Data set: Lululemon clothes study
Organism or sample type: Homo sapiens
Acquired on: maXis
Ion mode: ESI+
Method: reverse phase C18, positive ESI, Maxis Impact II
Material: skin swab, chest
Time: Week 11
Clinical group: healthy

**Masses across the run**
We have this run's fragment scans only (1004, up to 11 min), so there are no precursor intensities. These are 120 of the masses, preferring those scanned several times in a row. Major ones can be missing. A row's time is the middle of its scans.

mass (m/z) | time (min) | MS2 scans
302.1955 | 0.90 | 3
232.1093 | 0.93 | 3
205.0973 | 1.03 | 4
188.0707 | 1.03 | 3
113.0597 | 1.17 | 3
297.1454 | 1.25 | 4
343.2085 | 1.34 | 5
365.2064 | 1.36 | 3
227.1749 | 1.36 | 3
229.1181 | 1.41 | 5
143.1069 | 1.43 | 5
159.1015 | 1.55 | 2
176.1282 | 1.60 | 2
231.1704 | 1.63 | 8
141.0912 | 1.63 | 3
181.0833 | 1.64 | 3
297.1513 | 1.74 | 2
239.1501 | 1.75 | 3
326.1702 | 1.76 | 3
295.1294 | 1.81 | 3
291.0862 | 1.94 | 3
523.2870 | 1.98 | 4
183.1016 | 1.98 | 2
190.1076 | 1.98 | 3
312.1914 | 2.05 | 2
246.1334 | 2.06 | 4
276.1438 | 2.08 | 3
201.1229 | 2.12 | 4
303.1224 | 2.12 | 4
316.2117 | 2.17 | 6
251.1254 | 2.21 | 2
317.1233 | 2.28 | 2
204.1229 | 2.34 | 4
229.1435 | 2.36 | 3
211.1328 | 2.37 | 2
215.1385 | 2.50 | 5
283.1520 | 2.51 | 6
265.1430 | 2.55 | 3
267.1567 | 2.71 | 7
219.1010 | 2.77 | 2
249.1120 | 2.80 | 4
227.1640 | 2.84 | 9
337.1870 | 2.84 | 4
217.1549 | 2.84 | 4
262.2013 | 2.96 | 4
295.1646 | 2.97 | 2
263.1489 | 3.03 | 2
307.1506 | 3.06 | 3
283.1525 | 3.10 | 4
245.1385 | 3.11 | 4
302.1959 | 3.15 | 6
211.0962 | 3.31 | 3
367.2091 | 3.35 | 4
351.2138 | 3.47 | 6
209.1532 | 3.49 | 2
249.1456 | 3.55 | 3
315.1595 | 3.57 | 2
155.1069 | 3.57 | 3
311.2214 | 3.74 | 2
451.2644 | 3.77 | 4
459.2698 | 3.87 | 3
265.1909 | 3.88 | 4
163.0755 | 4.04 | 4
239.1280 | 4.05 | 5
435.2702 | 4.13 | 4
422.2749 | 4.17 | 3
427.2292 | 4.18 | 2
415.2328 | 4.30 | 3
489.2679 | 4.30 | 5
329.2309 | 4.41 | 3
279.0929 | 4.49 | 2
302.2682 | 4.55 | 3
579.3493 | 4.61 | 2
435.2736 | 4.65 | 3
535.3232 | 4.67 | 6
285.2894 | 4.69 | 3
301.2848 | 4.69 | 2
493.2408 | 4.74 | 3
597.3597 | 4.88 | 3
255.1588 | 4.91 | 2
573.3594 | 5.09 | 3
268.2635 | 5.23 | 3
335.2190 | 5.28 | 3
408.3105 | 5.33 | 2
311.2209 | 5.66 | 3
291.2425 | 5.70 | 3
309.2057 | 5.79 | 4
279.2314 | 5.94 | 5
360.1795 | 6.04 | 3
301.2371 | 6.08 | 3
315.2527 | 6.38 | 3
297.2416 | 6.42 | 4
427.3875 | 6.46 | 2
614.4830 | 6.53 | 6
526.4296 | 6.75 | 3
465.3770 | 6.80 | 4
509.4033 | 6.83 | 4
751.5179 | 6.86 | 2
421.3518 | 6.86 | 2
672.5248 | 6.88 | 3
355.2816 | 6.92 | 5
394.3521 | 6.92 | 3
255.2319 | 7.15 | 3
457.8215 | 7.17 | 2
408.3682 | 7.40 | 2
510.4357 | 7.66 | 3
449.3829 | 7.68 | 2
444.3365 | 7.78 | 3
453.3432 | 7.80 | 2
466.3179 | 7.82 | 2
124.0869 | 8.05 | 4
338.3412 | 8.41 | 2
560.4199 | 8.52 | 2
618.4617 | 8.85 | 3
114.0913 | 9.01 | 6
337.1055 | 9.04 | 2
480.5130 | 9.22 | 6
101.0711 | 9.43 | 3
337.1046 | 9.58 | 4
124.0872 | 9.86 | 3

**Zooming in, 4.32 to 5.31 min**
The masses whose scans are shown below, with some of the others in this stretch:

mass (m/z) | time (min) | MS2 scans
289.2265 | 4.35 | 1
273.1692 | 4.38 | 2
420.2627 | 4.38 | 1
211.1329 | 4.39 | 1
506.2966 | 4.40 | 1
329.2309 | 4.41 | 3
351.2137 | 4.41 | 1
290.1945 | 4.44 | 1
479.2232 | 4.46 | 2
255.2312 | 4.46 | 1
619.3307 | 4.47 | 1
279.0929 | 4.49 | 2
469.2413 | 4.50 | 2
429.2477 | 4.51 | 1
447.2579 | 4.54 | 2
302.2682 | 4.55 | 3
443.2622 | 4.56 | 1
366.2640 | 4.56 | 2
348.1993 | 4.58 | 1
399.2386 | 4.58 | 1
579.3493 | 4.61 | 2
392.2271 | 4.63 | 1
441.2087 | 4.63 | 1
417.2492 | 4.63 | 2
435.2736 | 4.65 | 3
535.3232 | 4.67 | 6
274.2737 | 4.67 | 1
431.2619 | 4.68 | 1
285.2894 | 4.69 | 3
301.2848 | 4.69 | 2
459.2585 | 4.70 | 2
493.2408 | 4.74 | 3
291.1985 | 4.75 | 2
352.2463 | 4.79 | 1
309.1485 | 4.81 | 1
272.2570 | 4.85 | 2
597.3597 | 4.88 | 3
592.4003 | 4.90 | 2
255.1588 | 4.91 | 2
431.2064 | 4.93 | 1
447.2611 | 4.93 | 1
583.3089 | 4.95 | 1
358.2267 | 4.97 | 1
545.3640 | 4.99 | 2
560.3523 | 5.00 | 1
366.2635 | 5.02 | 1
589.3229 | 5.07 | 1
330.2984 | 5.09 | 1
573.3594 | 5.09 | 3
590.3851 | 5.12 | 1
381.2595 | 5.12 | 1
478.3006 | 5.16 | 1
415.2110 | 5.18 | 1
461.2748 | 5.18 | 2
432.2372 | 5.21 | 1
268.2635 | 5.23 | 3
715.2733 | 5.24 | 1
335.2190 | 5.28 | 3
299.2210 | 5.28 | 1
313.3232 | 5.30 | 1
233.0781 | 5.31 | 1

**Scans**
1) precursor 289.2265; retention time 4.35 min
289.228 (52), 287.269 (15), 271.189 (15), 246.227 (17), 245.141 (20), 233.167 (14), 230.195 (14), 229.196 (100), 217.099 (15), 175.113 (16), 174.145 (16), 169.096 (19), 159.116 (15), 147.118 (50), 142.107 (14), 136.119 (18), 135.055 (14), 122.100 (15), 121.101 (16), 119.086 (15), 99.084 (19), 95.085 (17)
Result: Candidate ion formulas, none certain: C18H29N2O+ 0.29.

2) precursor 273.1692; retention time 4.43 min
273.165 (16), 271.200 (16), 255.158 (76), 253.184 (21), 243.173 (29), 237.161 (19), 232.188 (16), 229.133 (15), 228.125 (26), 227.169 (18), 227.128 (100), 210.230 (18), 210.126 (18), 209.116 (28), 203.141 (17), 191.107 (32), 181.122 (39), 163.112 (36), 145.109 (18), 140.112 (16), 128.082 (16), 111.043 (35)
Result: Ion formula probably C14H25O5+. Confidence 0.56.
Assigned peaks:
  111.043 C6H7O2+ loss of C8H18O3
  163.112 C11H15O+
  181.122 C11H17O2+ loss of C3H8O3
  191.107 C12H15O2+
  209.116 C12H17O3+
  227.128 C12H19O4+ loss of C2H6O
  255.158 C14H23O4+ loss of H2O

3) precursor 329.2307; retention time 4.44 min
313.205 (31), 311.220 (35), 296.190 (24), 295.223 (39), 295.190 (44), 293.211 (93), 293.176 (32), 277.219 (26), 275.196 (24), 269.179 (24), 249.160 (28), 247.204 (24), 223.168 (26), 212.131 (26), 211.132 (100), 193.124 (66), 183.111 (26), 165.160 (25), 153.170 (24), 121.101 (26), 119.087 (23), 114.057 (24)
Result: Ion formula probably C18H33O5+. Much of the strong signal is not assigned to this ion.

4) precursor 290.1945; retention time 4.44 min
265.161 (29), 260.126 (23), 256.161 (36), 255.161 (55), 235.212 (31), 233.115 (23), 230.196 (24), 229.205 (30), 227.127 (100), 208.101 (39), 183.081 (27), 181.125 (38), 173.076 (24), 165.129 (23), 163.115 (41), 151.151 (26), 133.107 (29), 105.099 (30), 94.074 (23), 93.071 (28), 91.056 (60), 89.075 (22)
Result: By mass alone: 93.071 C7H9+. Candidate ion formulas, none certain: C14H28NO5+ 0.10.

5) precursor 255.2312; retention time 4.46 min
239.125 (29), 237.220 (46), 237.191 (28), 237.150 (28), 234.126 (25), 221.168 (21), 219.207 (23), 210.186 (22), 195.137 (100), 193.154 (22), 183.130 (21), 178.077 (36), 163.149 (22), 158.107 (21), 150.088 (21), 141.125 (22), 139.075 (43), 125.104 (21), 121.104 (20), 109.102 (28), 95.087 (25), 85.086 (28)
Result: Ion formula probably C16H31O2+. Much of the strong signal is not assigned to this ion.

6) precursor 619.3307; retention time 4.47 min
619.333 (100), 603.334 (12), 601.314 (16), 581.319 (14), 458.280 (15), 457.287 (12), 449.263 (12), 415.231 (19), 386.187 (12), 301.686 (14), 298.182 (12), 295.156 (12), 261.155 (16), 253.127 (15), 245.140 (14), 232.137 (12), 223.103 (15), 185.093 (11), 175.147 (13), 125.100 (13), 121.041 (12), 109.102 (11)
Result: Ion formula probably C28H52NaO13+. This ion alone may not settle the call. Confidence 0.69.
Assigned peaks:
  109.102 C8H13+
  245.140 C12H21O5+
  253.127 C10H21O7+
  295.156 C16H23O5+
  601.314 C28H50NaO12+ loss of H2O
  619.333 precursor

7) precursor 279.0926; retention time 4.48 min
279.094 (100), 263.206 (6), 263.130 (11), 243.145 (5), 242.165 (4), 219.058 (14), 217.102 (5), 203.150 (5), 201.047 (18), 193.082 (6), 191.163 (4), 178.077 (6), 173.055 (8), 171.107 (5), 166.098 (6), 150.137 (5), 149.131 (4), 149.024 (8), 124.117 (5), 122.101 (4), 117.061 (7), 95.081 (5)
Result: The ion is C18H16OP+. This scan alone may not settle the call.

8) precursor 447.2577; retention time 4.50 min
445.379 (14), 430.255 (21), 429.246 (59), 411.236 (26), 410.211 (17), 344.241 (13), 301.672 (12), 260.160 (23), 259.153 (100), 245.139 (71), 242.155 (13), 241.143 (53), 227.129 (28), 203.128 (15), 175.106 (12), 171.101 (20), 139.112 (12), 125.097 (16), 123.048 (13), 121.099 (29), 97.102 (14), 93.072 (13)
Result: Ion formula probably C22H39O9+.
Assigned peaks:
  97.102 C7H13+
  125.097 C8H13O+
  139.112 C9H15O+
  171.101 C9H15O3+
  203.128 C10H19O4+
  227.129 C12H19O4+
  241.143 C13H21O4+
  245.139 C12H21O5+
  259.153 C13H23O5+ loss of C9H16O4
  411.236 C22H35O7+ loss of 2 H2O
  429.246 C22H37O8+ loss of H2O

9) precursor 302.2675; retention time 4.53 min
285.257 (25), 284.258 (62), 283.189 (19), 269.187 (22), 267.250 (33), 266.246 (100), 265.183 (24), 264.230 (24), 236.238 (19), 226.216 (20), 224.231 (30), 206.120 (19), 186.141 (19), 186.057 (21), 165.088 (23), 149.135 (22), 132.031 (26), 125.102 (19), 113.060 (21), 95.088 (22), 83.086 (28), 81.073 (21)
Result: Ion formula probably C17H36NO3+. Much of the strong signal is not assigned to this ion.

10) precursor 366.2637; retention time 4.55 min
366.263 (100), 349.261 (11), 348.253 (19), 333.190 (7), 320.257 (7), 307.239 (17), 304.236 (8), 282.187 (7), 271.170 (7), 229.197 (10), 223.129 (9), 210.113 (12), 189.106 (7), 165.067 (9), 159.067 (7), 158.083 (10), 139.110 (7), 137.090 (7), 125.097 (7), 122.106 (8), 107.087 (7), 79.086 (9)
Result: Ion formula probably C21H36NO4+.

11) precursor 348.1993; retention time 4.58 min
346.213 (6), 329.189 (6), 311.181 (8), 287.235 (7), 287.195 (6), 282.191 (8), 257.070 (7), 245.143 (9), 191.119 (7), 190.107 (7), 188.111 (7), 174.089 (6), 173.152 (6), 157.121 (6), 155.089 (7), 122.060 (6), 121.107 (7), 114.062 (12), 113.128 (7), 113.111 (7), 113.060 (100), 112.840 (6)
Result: Likely formula C16H26O7 ([M+NH4]+, ion C16H30NO7+). This scan alone may not settle the call. Confidence 0.77.
Chance of each structure for C16H26O7 [M+NH4]+:
  Tetraethylene glycol dimethacrylate, C=C(C)C(=O)OCCOCCOCCOCCOC(=O)C(=C)C, p=0.37
  something else, p=0.63
Assigned peaks:
  113.060 C6H9O2+
  157.121 C9H17O2+ loss of C7H13NO5
  173.152 C10H21O2+ loss of C6H9NO5
  190.107 C8H16NO4+ loss of C8H14O3
  282.191 C12H28NO6+ loss of C4H2O

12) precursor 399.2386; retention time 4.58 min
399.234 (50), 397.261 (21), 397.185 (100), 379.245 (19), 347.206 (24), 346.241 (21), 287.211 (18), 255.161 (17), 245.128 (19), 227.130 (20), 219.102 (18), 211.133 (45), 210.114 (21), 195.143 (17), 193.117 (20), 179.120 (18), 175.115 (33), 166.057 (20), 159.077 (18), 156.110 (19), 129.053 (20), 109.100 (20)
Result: Ion formula probably C21H35O7+. This ion alone may not settle the call. Much of the strong signal is not assigned to this ion.

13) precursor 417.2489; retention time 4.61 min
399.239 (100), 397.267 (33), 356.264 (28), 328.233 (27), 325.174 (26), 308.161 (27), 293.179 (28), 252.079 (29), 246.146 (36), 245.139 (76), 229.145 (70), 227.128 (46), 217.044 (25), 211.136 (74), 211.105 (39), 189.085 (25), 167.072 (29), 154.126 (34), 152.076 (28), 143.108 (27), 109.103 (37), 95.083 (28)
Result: Ion formula probably C21H37O8+. This scan alone may not settle the call. Much of the strong signal is not assigned to this ion.

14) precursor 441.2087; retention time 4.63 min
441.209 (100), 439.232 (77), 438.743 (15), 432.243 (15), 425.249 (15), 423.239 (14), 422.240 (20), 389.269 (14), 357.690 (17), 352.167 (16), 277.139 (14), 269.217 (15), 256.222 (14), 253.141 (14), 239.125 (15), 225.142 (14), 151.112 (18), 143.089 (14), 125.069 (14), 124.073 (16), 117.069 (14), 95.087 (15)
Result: By mass alone: 95.087 C7H11+.

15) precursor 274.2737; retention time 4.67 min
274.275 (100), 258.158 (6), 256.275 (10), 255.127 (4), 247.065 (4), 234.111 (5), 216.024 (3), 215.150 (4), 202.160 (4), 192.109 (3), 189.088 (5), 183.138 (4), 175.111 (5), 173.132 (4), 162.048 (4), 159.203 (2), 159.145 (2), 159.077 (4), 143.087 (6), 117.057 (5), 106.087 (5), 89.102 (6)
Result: Ion formula probably C16H36NO2+. This scan alone may not settle the call.

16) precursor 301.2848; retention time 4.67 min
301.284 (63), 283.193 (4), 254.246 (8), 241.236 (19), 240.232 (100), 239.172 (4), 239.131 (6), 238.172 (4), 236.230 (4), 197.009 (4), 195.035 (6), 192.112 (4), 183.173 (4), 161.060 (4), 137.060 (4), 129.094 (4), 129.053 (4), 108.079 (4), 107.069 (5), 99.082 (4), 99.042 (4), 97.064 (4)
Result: Likely formula C17H36N2O2 ([M+H]+, ion C17H37N2O2+). This scan alone may not settle the call. Confidence 0.90.
Chance of each structure for C17H36N2O2 [M+H]+:
  lauramidopropyl dimethylamine oxide, CCCCCCCCCCCC(=O)NCCC[N+](C)(C)[O-], p=0.45
  something else, p=0.55
Assigned peaks:
  183.173 C12H23O+ loss of C5H14N2O
  240.232 C15H30NO+ loss of C2H7NO
  254.246 C16H32NO+ loss of CH5NO
  301.284 precursor

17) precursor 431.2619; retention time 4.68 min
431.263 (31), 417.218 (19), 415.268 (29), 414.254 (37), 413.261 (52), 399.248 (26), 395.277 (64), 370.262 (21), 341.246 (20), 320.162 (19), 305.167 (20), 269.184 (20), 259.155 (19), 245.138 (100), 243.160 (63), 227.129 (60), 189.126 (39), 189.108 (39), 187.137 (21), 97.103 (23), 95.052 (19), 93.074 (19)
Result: By mass alone: 97.103 C7H13+.

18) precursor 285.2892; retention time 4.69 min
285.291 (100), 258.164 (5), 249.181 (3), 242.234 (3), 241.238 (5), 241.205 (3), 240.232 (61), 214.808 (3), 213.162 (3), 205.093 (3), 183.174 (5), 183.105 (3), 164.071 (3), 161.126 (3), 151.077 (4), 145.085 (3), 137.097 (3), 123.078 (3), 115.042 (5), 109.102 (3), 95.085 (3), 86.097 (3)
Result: Likely formula C17H36N2O ([M+H]+, ion C17H37N2O+). Confidence 0.80.
Chance of each structure for C17H36N2O [M+H]+:
  N-[2-(dimethylamino)ethyl]tridecanamide, CCCCCCCCCCCCC(=O)NCCN(C)C, p=0.07
  N-[3-(Dimethylamino)propyl]dodecanamide, CCCCCCCCCCCC(=O)NCCCN(C)C, p=0.05
  N-[3-(ethylamino)propyl]dodecanamide, CCCCCCCCCCCC(=O)NCCCNCC, p=0.05
  something else, p=0.83
Assigned peaks:
  86.097 C5H12N+ loss of C12H25NO
  95.085 C7H11+
  109.102 C8H13+
  137.097 C9H13O+
  183.174 C12H23O+ loss of C5H14N2
  240.232 C15H30NO+ loss of C2H7N
  285.291 precursor

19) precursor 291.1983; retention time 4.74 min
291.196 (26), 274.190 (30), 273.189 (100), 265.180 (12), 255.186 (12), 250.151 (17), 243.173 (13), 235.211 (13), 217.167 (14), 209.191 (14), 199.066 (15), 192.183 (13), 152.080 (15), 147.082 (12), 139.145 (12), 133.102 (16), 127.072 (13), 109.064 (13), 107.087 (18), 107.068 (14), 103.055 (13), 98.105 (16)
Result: Ion formula probably C18H27O3+. This scan alone may not settle the call.

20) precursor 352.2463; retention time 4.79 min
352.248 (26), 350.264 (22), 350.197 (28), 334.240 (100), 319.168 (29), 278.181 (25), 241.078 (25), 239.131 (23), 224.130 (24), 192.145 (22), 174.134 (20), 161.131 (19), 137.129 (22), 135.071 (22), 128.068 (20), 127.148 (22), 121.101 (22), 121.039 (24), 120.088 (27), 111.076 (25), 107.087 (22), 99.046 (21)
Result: Ion formula probably C20H34NO4+.

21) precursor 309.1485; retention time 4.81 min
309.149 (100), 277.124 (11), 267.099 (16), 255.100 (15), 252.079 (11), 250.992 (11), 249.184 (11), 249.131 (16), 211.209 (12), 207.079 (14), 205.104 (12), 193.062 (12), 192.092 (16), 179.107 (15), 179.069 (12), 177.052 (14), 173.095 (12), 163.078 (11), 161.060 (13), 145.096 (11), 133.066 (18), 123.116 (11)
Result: Ion formula probably C20H21O3+.

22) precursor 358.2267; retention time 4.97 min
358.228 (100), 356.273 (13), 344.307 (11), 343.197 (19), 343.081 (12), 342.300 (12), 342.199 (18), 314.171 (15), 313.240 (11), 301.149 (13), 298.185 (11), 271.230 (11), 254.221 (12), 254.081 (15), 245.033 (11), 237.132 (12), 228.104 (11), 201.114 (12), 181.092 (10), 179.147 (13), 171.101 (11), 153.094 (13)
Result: Ion formula probably C24H28N3+. Much of the strong signal is not assigned to this ion.

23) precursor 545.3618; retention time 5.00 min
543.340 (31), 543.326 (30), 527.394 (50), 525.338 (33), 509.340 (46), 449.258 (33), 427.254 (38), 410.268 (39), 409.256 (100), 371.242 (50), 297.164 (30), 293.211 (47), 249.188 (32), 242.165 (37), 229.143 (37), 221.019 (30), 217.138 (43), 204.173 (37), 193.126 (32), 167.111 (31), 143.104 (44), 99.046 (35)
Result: Mass differences fit 2 H2O to 509.340. By mass alone: 99.046 C5H7O2+.

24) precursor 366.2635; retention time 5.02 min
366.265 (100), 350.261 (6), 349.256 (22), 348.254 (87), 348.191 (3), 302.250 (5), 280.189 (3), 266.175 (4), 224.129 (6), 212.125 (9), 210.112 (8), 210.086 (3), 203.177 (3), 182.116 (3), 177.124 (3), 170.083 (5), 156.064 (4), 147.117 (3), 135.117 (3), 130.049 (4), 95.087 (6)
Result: Ion formula probably C21H36NO4+. Confidence 0.61.
Assigned peaks:
  95.087 C7H11+
  130.049 C5H8NO3+
  170.083 C8H12NO3+ loss of C13H24O
  210.112 C11H16NO3+ loss of C10H20O
  224.129 C12H18NO3+ loss of C9H18O
  266.175 C15H24NO3+ loss of C6H12O
  302.250 C20H32NO+ loss of CH2O2 + H2O
  348.254 C21H34NO3+ loss of H2O
  366.265 precursor

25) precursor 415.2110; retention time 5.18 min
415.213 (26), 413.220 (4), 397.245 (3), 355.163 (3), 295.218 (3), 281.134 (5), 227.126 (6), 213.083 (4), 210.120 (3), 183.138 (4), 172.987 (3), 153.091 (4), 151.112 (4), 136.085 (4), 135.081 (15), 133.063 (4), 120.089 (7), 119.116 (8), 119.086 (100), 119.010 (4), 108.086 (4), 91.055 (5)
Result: Ion formula probably C24H31O6+. Confidence 0.88.
Assigned peaks:
  91.055 C7H7+
  119.086 C9H11+
  135.081 C9H11O+
  227.126 C12H19O4+ loss of C12H12O2
  281.134 C22H17+
  415.213 precursor

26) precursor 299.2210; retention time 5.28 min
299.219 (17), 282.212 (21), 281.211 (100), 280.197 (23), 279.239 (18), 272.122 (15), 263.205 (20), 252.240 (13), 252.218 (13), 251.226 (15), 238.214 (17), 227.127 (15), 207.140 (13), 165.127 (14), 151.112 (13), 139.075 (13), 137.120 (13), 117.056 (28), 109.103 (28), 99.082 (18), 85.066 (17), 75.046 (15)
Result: Ion formula probably C17H31O4+.

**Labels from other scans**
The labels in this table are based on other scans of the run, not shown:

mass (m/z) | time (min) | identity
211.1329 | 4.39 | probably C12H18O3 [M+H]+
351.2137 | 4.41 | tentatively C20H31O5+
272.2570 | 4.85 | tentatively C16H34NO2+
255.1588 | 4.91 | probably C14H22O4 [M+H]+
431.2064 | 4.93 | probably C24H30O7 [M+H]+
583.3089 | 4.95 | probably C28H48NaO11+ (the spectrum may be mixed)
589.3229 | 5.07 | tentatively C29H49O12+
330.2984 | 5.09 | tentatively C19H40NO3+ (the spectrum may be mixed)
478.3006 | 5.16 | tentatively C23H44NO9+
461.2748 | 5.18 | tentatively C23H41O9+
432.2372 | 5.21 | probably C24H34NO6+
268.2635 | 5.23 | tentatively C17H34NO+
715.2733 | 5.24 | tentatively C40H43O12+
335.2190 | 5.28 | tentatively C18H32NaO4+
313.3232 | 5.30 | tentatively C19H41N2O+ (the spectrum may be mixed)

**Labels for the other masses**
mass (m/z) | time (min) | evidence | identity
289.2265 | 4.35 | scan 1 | unknown
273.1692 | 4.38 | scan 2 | tentatively C14H25O5+
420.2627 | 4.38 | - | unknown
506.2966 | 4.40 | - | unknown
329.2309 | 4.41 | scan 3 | tentatively C18H33O5+ (the spectrum may be mixed)
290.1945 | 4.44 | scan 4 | unknown
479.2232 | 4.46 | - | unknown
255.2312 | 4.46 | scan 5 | tentatively C16H31O2+ (the spectrum may be mixed)
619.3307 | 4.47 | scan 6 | tentatively C28H52NaO13+
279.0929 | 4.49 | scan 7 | probably C18H16OP+
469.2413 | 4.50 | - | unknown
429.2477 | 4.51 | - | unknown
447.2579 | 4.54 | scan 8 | tentatively C22H39O9+
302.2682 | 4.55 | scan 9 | tentatively C17H36NO3+ (the spectrum may be mixed)
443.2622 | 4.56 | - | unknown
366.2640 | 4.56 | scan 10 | tentatively C21H36NO4+
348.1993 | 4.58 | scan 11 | probably C16H26O7 [M+NH4]+
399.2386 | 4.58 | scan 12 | tentatively C21H35O7+ (the spectrum may be mixed)
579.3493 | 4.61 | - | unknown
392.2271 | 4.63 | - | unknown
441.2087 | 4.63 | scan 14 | unknown
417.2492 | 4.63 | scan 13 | tentatively C21H37O8+ (the spectrum may be mixed)
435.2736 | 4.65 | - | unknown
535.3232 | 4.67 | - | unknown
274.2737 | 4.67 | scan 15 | tentatively C16H36NO2+
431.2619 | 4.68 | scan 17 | unknown
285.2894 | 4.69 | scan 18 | probably C17H36N2O [M+H]+
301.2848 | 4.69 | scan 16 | probably C17H36N2O2 [M+H]+
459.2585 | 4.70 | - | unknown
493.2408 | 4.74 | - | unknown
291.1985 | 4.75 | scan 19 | tentatively C18H27O3+
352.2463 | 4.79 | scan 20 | tentatively C20H34NO4+
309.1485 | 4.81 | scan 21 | tentatively C20H21O3+
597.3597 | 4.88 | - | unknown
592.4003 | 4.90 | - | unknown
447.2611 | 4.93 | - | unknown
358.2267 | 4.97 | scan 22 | tentatively C24H28N3+ (the spectrum may be mixed)
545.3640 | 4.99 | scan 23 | unknown
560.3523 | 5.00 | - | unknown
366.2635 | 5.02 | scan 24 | tentatively C21H36NO4+
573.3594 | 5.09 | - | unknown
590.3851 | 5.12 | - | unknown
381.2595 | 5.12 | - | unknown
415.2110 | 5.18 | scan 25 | tentatively C24H31O6+
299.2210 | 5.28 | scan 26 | tentatively C17H31O4+
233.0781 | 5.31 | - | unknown